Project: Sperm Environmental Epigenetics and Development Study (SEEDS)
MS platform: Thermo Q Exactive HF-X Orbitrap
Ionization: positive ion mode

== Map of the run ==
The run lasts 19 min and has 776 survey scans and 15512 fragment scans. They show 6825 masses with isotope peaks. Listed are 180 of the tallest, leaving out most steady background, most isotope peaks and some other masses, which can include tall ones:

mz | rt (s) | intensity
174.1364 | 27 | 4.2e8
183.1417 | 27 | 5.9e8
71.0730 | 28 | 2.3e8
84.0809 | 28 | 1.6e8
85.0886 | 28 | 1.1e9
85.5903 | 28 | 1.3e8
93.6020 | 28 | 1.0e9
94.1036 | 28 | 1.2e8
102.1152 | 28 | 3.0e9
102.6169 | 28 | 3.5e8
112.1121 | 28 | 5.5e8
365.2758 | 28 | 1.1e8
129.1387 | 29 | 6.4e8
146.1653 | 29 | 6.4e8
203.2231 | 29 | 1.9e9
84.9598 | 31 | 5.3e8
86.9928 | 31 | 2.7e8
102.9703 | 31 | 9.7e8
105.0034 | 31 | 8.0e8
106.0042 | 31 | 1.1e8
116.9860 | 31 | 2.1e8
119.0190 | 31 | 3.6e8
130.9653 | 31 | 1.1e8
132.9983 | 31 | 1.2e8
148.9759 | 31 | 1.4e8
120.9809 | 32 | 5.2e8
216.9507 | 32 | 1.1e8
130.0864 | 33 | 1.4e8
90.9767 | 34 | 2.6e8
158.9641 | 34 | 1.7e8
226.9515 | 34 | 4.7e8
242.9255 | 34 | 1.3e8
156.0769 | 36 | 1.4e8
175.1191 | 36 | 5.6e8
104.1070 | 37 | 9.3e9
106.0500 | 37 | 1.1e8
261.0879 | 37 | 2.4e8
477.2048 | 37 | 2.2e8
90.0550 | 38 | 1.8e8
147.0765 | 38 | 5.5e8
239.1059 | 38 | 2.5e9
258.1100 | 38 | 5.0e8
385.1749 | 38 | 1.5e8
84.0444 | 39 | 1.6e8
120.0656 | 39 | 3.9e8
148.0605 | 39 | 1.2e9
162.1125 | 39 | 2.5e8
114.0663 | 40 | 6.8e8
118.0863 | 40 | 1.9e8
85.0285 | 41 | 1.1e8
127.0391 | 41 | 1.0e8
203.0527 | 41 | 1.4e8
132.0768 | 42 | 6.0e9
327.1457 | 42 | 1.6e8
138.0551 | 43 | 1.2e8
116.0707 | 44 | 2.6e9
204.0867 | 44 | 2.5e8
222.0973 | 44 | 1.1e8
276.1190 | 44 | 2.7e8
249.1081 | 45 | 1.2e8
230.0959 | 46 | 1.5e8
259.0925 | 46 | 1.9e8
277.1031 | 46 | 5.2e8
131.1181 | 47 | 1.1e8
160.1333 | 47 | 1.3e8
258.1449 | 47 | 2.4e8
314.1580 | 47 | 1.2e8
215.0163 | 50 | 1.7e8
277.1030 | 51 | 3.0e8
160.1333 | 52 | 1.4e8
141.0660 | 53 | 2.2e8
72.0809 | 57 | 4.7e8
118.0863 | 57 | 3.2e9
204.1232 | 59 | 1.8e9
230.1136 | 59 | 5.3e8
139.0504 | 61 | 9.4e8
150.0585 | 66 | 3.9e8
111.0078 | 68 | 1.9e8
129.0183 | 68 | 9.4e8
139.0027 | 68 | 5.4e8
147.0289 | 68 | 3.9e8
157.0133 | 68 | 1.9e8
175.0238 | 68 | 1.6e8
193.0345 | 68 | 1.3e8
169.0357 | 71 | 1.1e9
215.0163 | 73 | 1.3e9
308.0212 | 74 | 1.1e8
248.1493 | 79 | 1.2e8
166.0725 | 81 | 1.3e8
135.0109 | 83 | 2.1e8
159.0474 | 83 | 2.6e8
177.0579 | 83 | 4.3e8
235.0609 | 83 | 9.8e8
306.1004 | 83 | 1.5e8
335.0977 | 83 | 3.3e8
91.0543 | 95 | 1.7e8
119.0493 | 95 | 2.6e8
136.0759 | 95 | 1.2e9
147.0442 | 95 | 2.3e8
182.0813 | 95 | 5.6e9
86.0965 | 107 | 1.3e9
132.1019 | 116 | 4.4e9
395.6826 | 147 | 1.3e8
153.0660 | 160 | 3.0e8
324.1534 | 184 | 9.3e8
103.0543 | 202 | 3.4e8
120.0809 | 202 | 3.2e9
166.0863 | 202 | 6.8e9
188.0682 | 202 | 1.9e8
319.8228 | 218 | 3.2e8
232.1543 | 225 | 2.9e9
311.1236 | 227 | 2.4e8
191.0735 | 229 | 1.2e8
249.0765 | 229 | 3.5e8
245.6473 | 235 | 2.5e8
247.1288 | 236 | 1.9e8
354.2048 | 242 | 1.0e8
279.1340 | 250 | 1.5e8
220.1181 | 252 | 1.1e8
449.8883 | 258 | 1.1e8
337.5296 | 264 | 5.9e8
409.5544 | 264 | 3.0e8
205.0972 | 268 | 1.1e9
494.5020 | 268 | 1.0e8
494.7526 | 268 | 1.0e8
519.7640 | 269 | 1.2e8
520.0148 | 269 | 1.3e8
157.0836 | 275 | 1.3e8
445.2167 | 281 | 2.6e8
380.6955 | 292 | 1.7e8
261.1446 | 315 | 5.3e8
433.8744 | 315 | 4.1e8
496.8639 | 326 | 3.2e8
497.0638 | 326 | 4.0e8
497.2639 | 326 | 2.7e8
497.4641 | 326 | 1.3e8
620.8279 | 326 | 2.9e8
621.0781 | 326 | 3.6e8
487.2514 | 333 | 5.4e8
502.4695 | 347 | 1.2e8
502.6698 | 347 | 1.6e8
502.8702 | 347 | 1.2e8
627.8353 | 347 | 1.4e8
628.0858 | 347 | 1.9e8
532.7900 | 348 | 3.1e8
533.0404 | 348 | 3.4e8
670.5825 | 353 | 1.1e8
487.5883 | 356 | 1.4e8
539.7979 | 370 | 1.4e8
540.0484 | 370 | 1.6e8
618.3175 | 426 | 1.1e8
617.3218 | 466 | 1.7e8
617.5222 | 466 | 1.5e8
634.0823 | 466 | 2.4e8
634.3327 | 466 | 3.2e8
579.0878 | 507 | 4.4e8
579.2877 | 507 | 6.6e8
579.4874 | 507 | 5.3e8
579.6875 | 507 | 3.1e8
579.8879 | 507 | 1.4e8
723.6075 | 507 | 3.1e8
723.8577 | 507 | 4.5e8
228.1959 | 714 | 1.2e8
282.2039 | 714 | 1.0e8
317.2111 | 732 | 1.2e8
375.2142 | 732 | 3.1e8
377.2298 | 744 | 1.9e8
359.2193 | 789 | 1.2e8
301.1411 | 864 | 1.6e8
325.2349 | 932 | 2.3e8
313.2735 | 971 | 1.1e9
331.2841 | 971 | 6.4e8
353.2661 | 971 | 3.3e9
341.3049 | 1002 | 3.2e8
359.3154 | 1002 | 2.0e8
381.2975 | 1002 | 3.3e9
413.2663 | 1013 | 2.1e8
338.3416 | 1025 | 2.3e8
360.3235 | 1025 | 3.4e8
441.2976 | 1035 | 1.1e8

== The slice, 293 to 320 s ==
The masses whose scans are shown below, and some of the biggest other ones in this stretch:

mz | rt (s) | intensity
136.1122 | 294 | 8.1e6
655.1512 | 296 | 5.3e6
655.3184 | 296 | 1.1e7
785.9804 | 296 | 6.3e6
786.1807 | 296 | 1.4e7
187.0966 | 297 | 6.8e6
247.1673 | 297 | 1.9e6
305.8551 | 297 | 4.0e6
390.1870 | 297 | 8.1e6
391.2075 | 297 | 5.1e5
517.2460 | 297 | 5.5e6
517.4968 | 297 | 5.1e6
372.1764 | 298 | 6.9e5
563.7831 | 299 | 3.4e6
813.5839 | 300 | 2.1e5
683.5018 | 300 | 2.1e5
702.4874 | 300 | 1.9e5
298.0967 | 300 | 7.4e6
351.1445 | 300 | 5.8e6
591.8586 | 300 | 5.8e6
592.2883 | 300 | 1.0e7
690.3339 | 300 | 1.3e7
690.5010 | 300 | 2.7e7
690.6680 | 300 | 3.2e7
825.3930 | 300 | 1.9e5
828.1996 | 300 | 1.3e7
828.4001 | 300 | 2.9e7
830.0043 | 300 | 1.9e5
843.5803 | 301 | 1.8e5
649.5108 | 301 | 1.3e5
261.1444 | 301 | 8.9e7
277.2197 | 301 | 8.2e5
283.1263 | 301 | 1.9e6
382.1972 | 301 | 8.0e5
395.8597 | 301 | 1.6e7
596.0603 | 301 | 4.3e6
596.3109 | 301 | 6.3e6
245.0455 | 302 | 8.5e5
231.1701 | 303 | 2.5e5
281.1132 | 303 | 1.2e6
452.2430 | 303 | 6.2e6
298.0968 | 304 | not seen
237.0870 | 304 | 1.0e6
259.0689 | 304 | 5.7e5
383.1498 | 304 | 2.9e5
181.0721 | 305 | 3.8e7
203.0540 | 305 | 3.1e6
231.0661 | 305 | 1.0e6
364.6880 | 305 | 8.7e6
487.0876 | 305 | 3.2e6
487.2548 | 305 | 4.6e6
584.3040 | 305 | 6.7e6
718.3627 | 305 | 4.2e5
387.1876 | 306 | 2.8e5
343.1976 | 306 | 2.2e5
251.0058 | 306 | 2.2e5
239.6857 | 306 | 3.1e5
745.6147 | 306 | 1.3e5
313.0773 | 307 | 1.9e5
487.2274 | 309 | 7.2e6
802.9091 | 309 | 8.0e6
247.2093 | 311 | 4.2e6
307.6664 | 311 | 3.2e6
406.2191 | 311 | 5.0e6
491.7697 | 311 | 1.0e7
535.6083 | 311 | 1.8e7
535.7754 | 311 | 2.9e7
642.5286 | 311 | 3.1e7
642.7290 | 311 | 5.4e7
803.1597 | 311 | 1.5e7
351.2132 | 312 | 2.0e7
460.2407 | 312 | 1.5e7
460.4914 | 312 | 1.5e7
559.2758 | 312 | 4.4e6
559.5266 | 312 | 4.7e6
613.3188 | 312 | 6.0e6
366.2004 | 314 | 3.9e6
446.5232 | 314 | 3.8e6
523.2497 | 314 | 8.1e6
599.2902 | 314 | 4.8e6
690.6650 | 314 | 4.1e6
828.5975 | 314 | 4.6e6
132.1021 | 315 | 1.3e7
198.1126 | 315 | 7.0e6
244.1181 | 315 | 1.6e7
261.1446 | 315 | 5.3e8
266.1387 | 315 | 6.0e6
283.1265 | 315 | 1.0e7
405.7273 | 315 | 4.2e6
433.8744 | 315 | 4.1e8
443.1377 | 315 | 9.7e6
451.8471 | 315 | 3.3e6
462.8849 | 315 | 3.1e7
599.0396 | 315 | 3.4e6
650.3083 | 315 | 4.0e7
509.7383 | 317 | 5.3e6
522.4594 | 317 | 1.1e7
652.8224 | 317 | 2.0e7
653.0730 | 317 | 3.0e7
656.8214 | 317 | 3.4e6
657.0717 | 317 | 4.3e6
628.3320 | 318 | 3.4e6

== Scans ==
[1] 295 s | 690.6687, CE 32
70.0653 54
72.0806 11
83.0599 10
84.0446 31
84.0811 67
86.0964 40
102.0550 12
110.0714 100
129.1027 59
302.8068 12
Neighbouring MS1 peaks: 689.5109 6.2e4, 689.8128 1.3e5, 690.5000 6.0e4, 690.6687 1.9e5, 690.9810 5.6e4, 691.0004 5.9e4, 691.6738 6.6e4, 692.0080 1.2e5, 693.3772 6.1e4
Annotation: Fragments with one fitting formula: 129.1027 C6H13N2O+, 110.0714 C5H8N3+, 102.0550 C4H8NO2+, 86.0964 C5H12N+, 84.0811 C5H10N+, 84.0446 C4H6NO+, 72.0806 C4H10N+, 70.0653 C4H8N+. Commonly read as 110.0714 (histidine immonium), 86.0964 (leucine or isoleucine immonium), 84.0811 (lysine or pipecolate immonium), though other structures fit. No confident formula. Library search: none.

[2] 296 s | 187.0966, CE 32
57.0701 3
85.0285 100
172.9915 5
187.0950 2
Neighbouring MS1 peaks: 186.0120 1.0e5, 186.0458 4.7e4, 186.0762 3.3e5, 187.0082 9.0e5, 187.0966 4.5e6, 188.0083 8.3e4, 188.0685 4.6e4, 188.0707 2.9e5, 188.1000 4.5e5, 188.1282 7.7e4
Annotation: The ion is C9H15O4+. Confidence 0.94.
Chance of each structure for C9H14O4 [M+H]+: (5-oxooxolan-3-yl) 3-methylbutanoate, CC(C)CC(=O)OC1COC(=O)C1, p=0.18 | (5-oxooxolan-3-yl) 2-methylbutanoate, CCC(C)C(=O)OC1COC(=O)C1, p=0.04 | (5-oxooxolan-3-yl) pentanoate, CCCCC(=O)OC1COC(=O)C1, p=0.03 | something else, p=0.75
Fragment ions: 187.0950: precursor | 85.0285: C4H5O2+

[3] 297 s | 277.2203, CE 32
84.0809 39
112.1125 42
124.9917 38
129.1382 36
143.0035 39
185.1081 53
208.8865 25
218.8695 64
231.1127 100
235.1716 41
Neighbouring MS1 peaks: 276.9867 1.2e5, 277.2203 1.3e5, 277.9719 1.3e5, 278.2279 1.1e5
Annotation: No confident formula. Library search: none.

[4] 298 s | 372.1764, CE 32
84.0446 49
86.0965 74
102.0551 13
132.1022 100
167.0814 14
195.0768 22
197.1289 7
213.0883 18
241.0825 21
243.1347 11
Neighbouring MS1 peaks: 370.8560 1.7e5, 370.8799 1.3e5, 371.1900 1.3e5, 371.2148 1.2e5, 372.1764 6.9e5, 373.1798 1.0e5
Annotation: The ion is C16H26N3O7+. Confidence 1.00. Class: Carboxylic acids and derivatives.
Chance of each structure for C16H27N3O8 [M+H-H2O]+: Glu-Glu-Leu, CC(C)CC(NC(=O)C(CCC(=O)O)NC(=O)C(N)CCC(=O)O)C(=O)O, p=0.10 | Glu-Glu-Ile, CCC(C)C(NC(=O)C(CCC(=O)O)NC(=O)C(N)CCC(=O)O)C(=O)O, p=0.04 | something else, p=0.86
Fragment ions: 243.1347: C11H19N2O4+ | 241.0825: C10H13N2O5+ | 197.1289: C10H17N2O2+ | 195.0768: C9H11N2O3+ | 167.0814: C8H11N2O2+ | 132.1022: C6H14NO2+ | 102.0551: C4H8NO2+ | 86.0965: C5H12N+ | 84.0446: C4H6NO+

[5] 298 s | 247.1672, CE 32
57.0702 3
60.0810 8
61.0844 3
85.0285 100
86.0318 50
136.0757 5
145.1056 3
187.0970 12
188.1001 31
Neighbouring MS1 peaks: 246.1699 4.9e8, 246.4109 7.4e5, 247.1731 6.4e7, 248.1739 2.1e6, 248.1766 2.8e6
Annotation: Fragments with one fitting formula: 85.0285 C4H5O2+, 60.0810 C3H10N+. Commonly read as 85.0285 (the acylcarnitine marker), though other structures fit. No confident formula. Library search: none. The spectrum may be mixed.

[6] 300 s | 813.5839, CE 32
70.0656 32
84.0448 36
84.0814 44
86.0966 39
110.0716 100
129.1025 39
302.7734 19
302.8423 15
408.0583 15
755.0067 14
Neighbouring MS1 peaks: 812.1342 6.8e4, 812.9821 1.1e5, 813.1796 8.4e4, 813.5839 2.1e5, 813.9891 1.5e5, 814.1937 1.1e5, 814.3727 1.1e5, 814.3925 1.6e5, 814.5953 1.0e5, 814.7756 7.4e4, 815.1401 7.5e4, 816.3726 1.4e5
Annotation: Fragments with one fitting formula: 129.1025 C6H13N2O+, 110.0716 C5H8N3+, 86.0966 C5H12N+, 84.0814 C5H10N+, 84.0448 C4H6NO+, 70.0656 C4H8N+. Commonly read as 110.0716 (histidine immonium), 86.0966 (leucine or isoleucine immonium), 84.0814 (lysine or pipecolate immonium), though other structures fit. No confident formula. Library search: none. The spectrum may be mixed.

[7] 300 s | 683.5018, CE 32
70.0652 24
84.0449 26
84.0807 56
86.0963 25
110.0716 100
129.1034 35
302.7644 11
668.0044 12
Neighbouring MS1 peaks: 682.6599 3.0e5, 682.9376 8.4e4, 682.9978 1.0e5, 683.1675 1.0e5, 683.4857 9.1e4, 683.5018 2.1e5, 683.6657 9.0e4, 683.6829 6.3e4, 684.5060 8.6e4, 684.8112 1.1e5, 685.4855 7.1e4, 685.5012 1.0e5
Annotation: Fragments with one fitting formula: 110.0716 C5H8N3+, 86.0963 C5H12N+, 84.0807 C5H10N+, 84.0449 C4H6NO+, 70.0652 C4H8N+. Commonly read as 110.0716 (histidine immonium), 86.0963 (leucine or isoleucine immonium), 84.0807 (lysine or pipecolate immonium), though other structures fit. No confident formula. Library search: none. The spectrum may be mixed.

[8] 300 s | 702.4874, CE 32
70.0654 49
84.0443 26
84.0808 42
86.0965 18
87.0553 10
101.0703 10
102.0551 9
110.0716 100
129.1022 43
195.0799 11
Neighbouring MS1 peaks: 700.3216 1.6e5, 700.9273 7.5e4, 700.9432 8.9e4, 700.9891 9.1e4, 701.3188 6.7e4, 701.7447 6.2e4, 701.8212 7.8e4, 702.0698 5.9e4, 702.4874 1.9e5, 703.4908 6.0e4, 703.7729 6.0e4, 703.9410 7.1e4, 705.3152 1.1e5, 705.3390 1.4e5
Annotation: Fragments with one fitting formula: 129.1022 C6H13N2O+, 110.0716 C5H8N3+, 102.0551 C4H8NO2+, 87.0553 C3H7N2O+, 86.0965 C5H12N+, 84.0808 C5H10N+, 84.0443 C4H6NO+, 70.0654 C4H8N+. Commonly read as 110.0716 (histidine immonium), 86.0965 (leucine or isoleucine immonium), 84.0808 (lysine or pipecolate immonium), though other structures fit. No confident formula. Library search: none. The spectrum may be mixed.

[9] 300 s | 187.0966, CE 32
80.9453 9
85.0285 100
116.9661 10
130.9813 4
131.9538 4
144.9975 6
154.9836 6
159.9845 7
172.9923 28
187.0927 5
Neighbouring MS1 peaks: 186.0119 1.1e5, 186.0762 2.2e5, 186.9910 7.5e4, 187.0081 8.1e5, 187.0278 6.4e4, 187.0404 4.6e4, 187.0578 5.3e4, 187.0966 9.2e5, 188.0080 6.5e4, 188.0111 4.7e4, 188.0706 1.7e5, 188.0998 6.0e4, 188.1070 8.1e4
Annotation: Best ion formula, uncertain: C9H15O4+. Confidence 0.65. The spectrum may be mixed.
Fragment ions: 85.0285: C4H5O2+

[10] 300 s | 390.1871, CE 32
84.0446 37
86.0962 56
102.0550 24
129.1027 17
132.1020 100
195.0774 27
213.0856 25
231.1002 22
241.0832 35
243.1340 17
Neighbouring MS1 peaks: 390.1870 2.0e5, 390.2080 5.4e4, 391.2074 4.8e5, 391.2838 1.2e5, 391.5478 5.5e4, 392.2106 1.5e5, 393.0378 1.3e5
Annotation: [M+H]+ of C16H27N3O8; a weak lead is Glu-Glu-Leu, CC(C)CC(NC(=O)C(CCC(=O)O)NC(=O)C(N)CCC(=O)O)C(=O)O or something close to it. Confidence 0.52. Class: Polypeptides.
Chance of each structure for C16H27N3O8 [M+H]+: Glu-Glu-Leu, CC(C)CC(NC(=O)C(CCC(=O)O)NC(=O)C(N)CCC(=O)O)C(=O)O, p=0.34 | Glu-Glu-Ile, CCC(C)C(NC(=O)C(CCC(=O)O)NC(=O)C(N)CCC(=O)O)C(=O)O, p=0.10 | something else, p=0.56
Fragment ions: 243.1340: C11H19N2O4+ | 195.0774: C9H11N2O3+ | 132.1020: C6H14NO2+ | 129.1027: C6H13N2O+ | 102.0550: C4H8NO2+ | 86.0962: C5H12N+ | 84.0446: C4H6NO+

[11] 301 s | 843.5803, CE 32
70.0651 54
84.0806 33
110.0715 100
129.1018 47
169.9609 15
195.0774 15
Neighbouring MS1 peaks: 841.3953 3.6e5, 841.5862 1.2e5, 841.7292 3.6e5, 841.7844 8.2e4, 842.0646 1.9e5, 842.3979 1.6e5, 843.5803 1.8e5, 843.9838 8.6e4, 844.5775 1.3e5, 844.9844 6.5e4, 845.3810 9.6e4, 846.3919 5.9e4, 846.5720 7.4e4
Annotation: Fragments with one fitting formula: 110.0715 C5H8N3+, 84.0806 C5H10N+, 70.0651 C4H8N+. Commonly read as 110.0715 (histidine immonium), 84.0806 (lysine or pipecolate immonium), 70.0651 (proline immonium), though other structures fit. No confident formula. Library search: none.

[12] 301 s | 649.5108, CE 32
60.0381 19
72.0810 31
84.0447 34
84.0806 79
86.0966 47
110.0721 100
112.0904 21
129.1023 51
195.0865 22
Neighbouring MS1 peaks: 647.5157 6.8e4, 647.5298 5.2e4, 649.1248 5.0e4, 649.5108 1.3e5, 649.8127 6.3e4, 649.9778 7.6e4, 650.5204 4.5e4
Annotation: Fragments with one fitting formula: 129.1023 C6H13N2O+, 86.0966 C5H12N+, 84.0806 C5H10N+, 84.0447 C4H6NO+, 72.0810 C4H10N+. Commonly read as 86.0966 (leucine or isoleucine immonium), 84.0806 (lysine or pipecolate immonium), 84.0447 (glutamate or glutamine fragment), though other structures fit. No confident formula. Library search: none. The spectrum may be mixed.

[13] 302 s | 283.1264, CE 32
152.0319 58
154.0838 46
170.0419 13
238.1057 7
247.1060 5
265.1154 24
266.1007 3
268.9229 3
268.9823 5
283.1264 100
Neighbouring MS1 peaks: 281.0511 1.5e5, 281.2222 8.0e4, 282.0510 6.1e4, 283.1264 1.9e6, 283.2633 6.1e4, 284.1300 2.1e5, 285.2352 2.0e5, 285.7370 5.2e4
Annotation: [M+Na]+ of C11H20N2O5; a weak lead is gamma-Glutamylleucine, CC(C)CC(NC(=O)CCC(N)C(=O)O)C(=O)O or something close to it. Confidence 0.54. Class: Carboxylic acids and derivatives.
Chance of each structure for C11H20N2O5 [M+Na]+: gamma-Glutamylleucine, CC(C)CC(NC(=O)CCC(N)C(=O)O)C(=O)O, p=0.15 | gamma-Glu-Ile, CCC(C)C(NC(=O)CCC(N)C(=O)O)C(=O)O, p=0.05 | something else, p=0.80
Fragment ions: 283.1264: precursor | 266.1007: C11H17NNaO5+ (NH3 lost) | 265.1154: C11H18N2NaO4+ (H2O lost) | 238.1057: C10H17NNaO4+ (CH3NO lost) | 170.0419: C5H9NNaO4+ | 154.0838: C6H13NNaO2+ | 152.0319: C5H7NNaO3+

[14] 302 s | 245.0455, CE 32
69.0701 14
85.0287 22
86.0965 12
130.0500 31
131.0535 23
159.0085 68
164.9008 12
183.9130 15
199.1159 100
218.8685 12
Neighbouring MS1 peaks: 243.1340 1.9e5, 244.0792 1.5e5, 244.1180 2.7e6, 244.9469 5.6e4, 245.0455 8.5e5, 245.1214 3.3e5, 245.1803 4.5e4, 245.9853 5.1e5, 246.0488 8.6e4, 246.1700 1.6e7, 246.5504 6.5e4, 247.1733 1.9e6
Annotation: Fragments with one fitting formula: 130.0500 C5H8NO3+. No confident formula. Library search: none.

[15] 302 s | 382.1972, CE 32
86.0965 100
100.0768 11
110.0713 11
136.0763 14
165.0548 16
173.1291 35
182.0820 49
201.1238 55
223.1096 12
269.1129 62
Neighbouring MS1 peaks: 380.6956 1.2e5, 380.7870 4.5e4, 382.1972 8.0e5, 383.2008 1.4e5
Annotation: [M+H]+ of C18H27N3O6; a weak lead is Ile-Ser-Tyr, CCC(C)C(N)C(=O)NC(CO)C(=O)NC(Cc1ccc(O)cc1)C(=O)O or something close to it. Confidence 0.54. Class: Polypeptides.
Fragment ions: 269.1129: C12H17N2O5+ | 201.1238: C9H17N2O3+ | 182.0820: C9H12NO3+ | 173.1291: C8H17N2O2+ | 165.0548: C9H9O3+ | 136.0763: C8H10NO+ | 110.0713: C5H8N3+ | 100.0768: C5H10NO+ | 86.0965: C5H12N+

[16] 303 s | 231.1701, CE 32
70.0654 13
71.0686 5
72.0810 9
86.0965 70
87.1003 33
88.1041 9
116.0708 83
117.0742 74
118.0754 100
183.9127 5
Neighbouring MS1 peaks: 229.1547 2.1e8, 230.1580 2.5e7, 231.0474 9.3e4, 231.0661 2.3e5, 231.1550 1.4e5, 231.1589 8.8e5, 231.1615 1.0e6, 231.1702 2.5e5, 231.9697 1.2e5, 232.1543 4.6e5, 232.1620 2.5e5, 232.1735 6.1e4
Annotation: Fragments with one fitting formula: 116.0708 C5H10NO2+, 86.0965 C5H12N+, 72.0810 C4H10N+, 70.0654 C4H8N+. Commonly read as 86.0965 (leucine or isoleucine immonium), though other structures fit. No confident formula. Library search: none. The spectrum may be mixed.

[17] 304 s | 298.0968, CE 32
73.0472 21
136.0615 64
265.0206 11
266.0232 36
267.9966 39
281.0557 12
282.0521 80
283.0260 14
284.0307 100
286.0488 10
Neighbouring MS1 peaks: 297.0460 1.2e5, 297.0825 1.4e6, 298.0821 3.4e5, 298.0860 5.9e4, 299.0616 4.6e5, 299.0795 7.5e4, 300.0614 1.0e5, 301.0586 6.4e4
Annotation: The ion is C11H16N5O3S+. Much of the strong signal is not assigned to this ion.

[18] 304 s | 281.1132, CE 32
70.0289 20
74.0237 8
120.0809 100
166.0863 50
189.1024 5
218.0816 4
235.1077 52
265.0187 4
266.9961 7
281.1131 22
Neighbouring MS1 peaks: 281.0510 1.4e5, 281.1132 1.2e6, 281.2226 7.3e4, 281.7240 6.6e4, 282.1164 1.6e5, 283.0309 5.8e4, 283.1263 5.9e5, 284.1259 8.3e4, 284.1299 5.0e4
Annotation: Tentatively beta-aspartyl-phenylalanine, NC(CC(=O)NC(Cc1ccccc1)C(=O)O)C(=O)O (C13H16N2O5, [M+H]+). Confidence 0.61.
Chance of each structure for C13H16N2O5 [M+H]+: beta-aspartyl-phenylalanine, NC(CC(=O)NC(Cc1ccccc1)C(=O)O)C(=O)O, p=0.61 | Asp-Phe, NC(CC(=O)O)C(=O)NC(Cc1ccccc1)C(=O)O, p=0.05 | something else, p=0.34
Fragment ions: 281.1131: precursor | 235.1077: C12H15N2O3+ (CH2O2 lost) | 189.1024: C11H13N2O+ (C2H4O4 lost) | 166.0863: C9H12NO2+ | 120.0809: C8H10N+ | 74.0237: C2H4NO2+ | 70.0289: C3H4NO+

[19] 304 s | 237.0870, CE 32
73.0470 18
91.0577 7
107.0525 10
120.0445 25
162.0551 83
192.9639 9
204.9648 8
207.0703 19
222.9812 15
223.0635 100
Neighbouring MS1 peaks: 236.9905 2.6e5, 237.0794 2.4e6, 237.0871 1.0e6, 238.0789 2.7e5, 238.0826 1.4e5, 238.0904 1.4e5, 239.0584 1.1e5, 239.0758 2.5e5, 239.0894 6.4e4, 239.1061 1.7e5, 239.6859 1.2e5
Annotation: Likely siloxane background ion. Confidence 0.95. The spectrum may be mixed.

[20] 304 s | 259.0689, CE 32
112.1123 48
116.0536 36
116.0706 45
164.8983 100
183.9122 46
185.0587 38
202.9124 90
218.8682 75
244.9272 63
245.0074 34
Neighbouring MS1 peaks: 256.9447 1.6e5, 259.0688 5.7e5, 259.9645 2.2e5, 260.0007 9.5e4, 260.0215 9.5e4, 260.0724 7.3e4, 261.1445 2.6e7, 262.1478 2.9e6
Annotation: Fragments with one fitting formula: 116.0706 C5H10NO2+. No confident formula. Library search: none.

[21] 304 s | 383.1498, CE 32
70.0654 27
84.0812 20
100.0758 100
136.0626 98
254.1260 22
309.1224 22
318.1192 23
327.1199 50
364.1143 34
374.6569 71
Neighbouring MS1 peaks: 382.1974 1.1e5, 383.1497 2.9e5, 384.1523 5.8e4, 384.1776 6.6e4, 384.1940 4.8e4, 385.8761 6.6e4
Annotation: Fragments with one fitting formula: 100.0758 C5H10NO+, 84.0812 C5H10N+, 70.0654 C4H8N+. Commonly read as 84.0812 (lysine or pipecolate immonium), 70.0654 (proline immonium), though other structures fit. No confident formula. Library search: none.

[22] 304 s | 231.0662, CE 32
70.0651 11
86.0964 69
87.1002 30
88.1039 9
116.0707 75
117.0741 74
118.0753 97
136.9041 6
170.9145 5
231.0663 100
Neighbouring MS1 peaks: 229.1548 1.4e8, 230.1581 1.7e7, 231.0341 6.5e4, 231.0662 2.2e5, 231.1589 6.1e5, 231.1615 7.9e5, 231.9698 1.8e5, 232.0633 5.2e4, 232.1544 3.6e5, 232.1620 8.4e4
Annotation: Fragments with one fitting formula: 116.0707 C5H10NO2+, 86.0964 C5H12N+, 70.0651 C4H8N+. Commonly read as 86.0964 (leucine or isoleucine immonium), though other structures fit. No confident formula. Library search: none. The spectrum may be mixed.

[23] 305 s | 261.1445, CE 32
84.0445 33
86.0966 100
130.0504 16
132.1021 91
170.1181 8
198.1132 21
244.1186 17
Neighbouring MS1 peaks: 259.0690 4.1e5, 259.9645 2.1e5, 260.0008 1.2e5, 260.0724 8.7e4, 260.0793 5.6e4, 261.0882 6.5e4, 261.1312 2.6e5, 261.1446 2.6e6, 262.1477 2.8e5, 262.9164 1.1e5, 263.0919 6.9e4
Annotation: Appears at about the same time as scan 13, and together they fit one molecule, C11H20N2O5, as [M+Na]+ there and [M+H]+ here. Level 2: gamma-Glutamylleucine | C11H20N2O5 | [M+H]+ | CC(C)CC(N=C(O)CCC(N)C(=O)O)C(=O)O Stereochemistry is not determined. Class: Organic acids and derivatives / Carboxylic acids and derivatives.
Fragment ions: 244.1186: C11H18NO5+ (NH3 lost) | 198.1132: C10H16NO3+ (CH5NO2 lost) | 170.1181: C9H16NO2+ (C2H5NO3 lost) | 132.1021: C6H14NO2+ | 130.0504: C5H8NO3+ | 86.0966: C5H12N+ | 84.0445: C4H6NO+

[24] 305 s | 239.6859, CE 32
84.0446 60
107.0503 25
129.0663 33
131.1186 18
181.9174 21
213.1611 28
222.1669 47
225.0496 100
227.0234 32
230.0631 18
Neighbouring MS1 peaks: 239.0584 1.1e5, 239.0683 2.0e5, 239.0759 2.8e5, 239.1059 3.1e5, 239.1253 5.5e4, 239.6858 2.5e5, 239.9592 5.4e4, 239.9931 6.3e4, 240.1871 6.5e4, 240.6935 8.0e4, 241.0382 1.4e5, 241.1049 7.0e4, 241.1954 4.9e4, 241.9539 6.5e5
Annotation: No confident formula. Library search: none. The spectrum may be mixed.

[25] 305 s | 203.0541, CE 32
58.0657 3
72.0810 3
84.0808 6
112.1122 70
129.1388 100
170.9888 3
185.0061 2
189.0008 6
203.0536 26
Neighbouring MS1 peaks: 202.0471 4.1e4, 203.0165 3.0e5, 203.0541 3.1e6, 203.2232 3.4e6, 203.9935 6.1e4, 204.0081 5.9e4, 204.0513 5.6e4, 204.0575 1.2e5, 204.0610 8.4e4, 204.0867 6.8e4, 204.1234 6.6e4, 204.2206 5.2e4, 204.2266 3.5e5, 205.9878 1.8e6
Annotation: No confident formula. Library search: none. The spectrum may be mixed.

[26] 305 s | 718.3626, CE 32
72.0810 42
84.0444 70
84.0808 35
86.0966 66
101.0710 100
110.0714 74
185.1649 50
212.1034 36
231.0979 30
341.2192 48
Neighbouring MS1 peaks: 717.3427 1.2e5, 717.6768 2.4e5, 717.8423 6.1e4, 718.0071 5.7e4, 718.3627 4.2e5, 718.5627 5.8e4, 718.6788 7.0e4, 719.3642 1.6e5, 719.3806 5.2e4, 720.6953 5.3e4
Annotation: C30H52N7O13+; most likely C30H51N7O13 as [M+H]+. No structure assigned. Confidence 0.98. Class: Carboxylic acids and derivatives.
Fragment ions: 341.2192: C16H29N4O4+ | 231.0979: C9H15N2O5+ | 212.1034: C9H14N3O3+ | 185.1649: C10H21N2O+ | 110.0714: C5H8N3+ | 101.0710: C4H9N2O+ | 86.0966: C5H12N+ | 84.0808: C5H10N+ | 84.0444: C4H6NO+ | 72.0810: C4H10N+

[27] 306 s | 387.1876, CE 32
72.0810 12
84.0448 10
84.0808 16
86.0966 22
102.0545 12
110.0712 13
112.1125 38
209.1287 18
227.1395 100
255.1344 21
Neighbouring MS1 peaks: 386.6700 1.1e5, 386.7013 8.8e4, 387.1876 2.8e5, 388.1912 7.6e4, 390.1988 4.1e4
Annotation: Best ion formula, uncertain: C16H27N4O7+. Confidence 0.65.
Fragment ions: 255.1344: C12H19N2O4+ | 227.1395: C11H19N2O3+ | 209.1287: C11H17N2O2+ | 112.1125: C7H14N+ | 110.0712: C5H8N3+ | 102.0545: C4H8NO2+ | 86.0966: C5H12N+ | 84.0808: C5H10N+ | 84.0448: C4H6NO+ | 72.0810: C4H10N+

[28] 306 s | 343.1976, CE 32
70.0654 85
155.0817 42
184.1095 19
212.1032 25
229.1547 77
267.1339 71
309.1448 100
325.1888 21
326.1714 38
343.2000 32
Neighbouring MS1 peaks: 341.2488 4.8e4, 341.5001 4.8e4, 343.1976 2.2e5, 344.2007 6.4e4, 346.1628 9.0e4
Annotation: The ion is C15H27N4O5+. Confidence 1.00.
Fragment ions: 343.2000: precursor | 326.1714: C15H24N3O5+ (NH3 lost) | 267.1339: C13H19N2O4+ (C2H8N2O lost) | 229.1547: C11H21N2O3+ | 212.1032: C9H14N3O3+ | 155.0817: C7H11N2O2+ | 70.0654: C4H8N+

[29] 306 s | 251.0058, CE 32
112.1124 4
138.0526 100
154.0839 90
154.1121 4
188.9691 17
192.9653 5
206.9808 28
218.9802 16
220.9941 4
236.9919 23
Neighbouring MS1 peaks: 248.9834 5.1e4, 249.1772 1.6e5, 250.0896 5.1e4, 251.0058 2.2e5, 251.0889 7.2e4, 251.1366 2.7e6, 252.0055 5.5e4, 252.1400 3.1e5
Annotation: Likely inorganic or metal-containing ion. A better scan would help confirm this. Confidence 0.78. The spectrum may be mixed.

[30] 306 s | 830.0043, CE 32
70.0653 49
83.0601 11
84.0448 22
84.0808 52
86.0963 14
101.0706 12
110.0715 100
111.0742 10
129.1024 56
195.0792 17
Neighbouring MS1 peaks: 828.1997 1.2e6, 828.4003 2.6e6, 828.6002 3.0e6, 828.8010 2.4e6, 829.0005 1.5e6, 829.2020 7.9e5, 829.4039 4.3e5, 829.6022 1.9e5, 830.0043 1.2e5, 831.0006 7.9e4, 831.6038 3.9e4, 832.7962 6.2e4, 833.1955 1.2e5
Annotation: Fragments with one fitting formula: 129.1024 C6H13N2O+, 110.0715 C5H8N3+, 101.0706 C4H9N2O+, 86.0963 C5H12N+, 84.0808 C5H10N+, 84.0448 C4H6NO+, 83.0601 C4H7N2+, 70.0653 C4H8N+. Commonly read as 110.0715 (histidine immonium), 84.0808 (lysine or pipecolate immonium), 84.0448 (glutamate or glutamine fragment), though other structures fit. No confident formula. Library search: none. The spectrum may be mixed.

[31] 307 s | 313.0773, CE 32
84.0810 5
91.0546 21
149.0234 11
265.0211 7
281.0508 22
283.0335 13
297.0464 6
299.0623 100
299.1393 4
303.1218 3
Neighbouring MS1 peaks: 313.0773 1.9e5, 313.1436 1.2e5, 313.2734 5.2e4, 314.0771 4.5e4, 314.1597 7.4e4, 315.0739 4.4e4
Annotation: Mass differences fit CH4O to 281.0508. Fragments with one fitting formula: 91.0546 C7H7+. Commonly read as 91.0546 (benzyl or tropylium), though other structures fit. No confident formula. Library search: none.

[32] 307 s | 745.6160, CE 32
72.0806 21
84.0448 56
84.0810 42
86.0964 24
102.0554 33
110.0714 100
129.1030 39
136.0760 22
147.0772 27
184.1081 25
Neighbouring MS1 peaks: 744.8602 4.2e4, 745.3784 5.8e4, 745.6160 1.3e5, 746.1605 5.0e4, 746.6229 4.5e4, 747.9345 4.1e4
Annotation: Fragments with one fitting formula: 136.0760 C8H10NO+, 110.0714 C5H8N3+, 102.0554 C4H8NO2+, 86.0964 C5H12N+, 84.0810 C5H10N+, 84.0448 C4H6NO+, 72.0806 C4H10N+. Commonly read as 136.0760 (tyrosine immonium), 110.0714 (histidine immonium), 86.0964 (leucine or isoleucine immonium), though other structures fit. No confident formula. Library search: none.

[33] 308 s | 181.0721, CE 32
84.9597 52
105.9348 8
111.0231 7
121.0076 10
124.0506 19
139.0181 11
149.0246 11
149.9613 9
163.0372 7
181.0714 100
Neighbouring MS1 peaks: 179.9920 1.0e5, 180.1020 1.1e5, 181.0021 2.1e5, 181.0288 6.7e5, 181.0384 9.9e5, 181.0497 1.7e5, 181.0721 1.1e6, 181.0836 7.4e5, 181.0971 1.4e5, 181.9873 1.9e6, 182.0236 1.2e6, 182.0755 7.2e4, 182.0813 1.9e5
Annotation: The ion is C7H9N4O2+. The spectrum may be mixed.

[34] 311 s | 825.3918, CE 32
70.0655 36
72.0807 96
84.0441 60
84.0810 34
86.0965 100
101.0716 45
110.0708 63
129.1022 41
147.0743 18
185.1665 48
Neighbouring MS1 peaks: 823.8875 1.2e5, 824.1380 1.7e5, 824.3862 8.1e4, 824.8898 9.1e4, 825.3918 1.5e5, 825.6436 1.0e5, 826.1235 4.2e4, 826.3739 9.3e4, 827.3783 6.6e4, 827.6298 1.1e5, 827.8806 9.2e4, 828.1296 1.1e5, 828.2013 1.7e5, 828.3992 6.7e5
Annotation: Fragments with one fitting formula: 129.1022 C6H13N2O+, 101.0716 C4H9N2O+, 86.0965 C5H12N+, 84.0810 C5H10N+, 84.0441 C4H6NO+, 72.0807 C4H10N+, 70.0655 C4H8N+. Commonly read as 86.0965 (leucine or isoleucine immonium), 84.0810 (lysine or pipecolate immonium), 84.0441 (glutamate or glutamine fragment), though other structures fit. No confident formula. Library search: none. The spectrum may be mixed.

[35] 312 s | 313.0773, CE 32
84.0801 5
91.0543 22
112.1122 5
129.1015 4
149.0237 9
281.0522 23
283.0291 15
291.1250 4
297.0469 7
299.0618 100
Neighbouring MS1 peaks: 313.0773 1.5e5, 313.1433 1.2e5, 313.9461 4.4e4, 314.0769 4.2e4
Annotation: Mass differences fit CH4O to 281.0522. Fragments with one fitting formula: 91.0543 C7H7+. Commonly read as 91.0543 (benzyl or tropylium), though other structures fit. No confident formula. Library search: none.

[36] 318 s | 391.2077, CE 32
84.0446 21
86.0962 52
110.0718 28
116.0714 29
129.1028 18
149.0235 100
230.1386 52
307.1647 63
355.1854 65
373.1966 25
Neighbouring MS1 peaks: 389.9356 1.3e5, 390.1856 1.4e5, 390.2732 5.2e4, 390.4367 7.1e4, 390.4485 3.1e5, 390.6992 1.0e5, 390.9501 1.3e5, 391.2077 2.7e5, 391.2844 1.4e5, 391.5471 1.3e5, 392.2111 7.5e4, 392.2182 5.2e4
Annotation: C17H31N2O8+; most likely C17H30N2O8 as [M+H]+. No structure assigned. Confidence 0.92. Class: Carboxylic acids and derivatives. A better scan would help confirm this. The spectrum may be mixed.
Chance of each structure for C17H30N2O8 [M+H]+: CC(C)CC(NCC(=O)C(O)C(O)C(O)CO)C(=O)N1CCCC1C(=O)O (in silico), p=0.13 | something else, p=0.87
Fragment ions: 373.1966: C17H29N2O7+ (H2O lost) | 307.1647: C16H23N2O4+ | 230.1386: C11H20NO4+ | 149.0235: C8H5O3+ | 129.1028: C6H13N2O+ | 116.0714: C5H10NO2+ | 86.0962: C5H12N+ | 84.0446: C4H6NO+

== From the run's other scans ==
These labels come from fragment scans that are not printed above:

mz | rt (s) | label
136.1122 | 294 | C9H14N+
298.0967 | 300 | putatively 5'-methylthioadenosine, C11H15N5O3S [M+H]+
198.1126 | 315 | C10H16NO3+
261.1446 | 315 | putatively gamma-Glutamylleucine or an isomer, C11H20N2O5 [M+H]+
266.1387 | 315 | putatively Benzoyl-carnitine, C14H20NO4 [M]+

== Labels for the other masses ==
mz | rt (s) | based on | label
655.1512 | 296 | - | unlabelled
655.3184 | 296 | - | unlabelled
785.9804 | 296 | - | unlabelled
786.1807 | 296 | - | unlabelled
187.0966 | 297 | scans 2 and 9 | C9H15O4+
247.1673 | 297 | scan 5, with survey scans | probably an isotope peak of 246.1700
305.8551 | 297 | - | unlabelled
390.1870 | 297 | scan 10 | tentatively Glu-Glu-Leu or an isomer, C16H27N3O8 [M+H]+
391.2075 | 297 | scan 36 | probably C17H30N2O8 [M+H]+ (the spectrum may be mixed)
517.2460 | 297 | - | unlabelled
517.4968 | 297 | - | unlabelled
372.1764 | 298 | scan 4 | C16H26N3O7+
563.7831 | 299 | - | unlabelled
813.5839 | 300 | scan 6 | unlabelled
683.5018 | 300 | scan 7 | unlabelled
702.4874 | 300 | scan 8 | unlabelled
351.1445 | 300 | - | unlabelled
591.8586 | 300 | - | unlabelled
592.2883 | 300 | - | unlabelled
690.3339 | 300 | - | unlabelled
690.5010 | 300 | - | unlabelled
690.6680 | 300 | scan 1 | unlabelled
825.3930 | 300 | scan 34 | unlabelled
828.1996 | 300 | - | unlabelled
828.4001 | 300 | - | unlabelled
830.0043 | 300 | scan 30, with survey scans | probably an isotope peak of 829.0015
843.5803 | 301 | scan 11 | unlabelled
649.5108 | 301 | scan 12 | unlabelled
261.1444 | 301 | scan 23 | putatively gamma-Glutamylleucine or an isomer, C11H20N2O5 [M+H]+
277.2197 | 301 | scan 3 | unlabelled
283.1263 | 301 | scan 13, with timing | probably [M+Na]+ of the molecule that gives 261.1444 (putatively gamma-Glutamylleucine or an isomer)
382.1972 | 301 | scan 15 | tentatively Ile-Ser-Tyr or an isomer, C18H27N3O6 [M+H]+
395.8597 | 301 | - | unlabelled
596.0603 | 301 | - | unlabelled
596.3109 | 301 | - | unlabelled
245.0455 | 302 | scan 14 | unlabelled
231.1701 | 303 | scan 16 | unlabelled
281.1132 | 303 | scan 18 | tentatively beta-aspartyl-phenylalanine, C13H16N2O5 [M+H]+
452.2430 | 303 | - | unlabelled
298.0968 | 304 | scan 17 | probably C11H16N5O3S+ (the spectrum may be mixed) (not in the survey scan, so doubtful)
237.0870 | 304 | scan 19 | probably a siloxane background ion
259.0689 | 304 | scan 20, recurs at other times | unlabelled (perhaps background, or a peak's tail)
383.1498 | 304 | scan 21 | unlabelled
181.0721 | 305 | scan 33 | probably C7H9N4O2+ (the spectrum may be mixed)
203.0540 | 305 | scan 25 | unlabelled
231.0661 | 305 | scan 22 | unlabelled
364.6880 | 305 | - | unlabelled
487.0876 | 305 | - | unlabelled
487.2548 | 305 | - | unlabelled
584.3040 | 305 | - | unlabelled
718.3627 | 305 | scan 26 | probably C30H51N7O13 [M+H]+
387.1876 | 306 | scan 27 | tentatively C16H27N4O7+
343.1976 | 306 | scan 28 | C15H27N4O5+
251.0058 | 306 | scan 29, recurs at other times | probably an inorganic or metal-containing ion (perhaps background, or a peak's tail)
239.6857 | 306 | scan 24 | unlabelled
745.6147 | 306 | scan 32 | unlabelled
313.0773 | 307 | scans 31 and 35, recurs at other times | unlabelled (perhaps background, or a peak's tail)
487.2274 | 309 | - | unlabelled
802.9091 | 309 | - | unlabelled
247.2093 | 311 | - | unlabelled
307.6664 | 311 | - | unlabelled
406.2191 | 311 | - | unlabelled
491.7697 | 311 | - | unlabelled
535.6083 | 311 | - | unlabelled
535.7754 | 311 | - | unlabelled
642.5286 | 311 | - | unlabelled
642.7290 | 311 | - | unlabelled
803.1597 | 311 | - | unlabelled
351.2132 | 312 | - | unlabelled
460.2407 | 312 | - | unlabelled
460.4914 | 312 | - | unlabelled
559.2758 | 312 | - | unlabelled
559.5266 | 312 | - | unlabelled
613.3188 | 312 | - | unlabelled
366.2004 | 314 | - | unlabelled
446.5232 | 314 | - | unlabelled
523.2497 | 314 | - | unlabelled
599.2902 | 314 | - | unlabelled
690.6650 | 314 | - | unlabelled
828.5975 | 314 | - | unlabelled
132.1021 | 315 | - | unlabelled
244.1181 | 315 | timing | probably [M+H-NH3]+ of the molecule that gives 261.1446 (putatively gamma-Glutamylleucine or an isomer)
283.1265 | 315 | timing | probably [M+Na]+ of the molecule that gives 261.1446 (putatively gamma-Glutamylleucine or an isomer)
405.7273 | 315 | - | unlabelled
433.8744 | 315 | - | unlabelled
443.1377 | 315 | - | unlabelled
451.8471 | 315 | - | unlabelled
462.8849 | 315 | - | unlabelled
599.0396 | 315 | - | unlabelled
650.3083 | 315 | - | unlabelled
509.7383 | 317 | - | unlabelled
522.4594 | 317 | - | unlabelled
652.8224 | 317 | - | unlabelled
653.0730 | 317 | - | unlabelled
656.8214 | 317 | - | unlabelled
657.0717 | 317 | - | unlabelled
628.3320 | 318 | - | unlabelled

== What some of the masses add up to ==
- At 301 s, 2 masses probably come from one molecule, putatively gamma-Glutamylleucine or an isomer (C11H20N2O5): 261.1444 [M+H]+ and 283.1263 [M+Na]+.
- At 315 s, 3 masses probably come from one molecule, putatively gamma-Glutamylleucine or an isomer (C11H20N2O5): 261.1446 [M+H]+, 283.1265 [M+Na]+ and 244.1181 [M+H-NH3]+.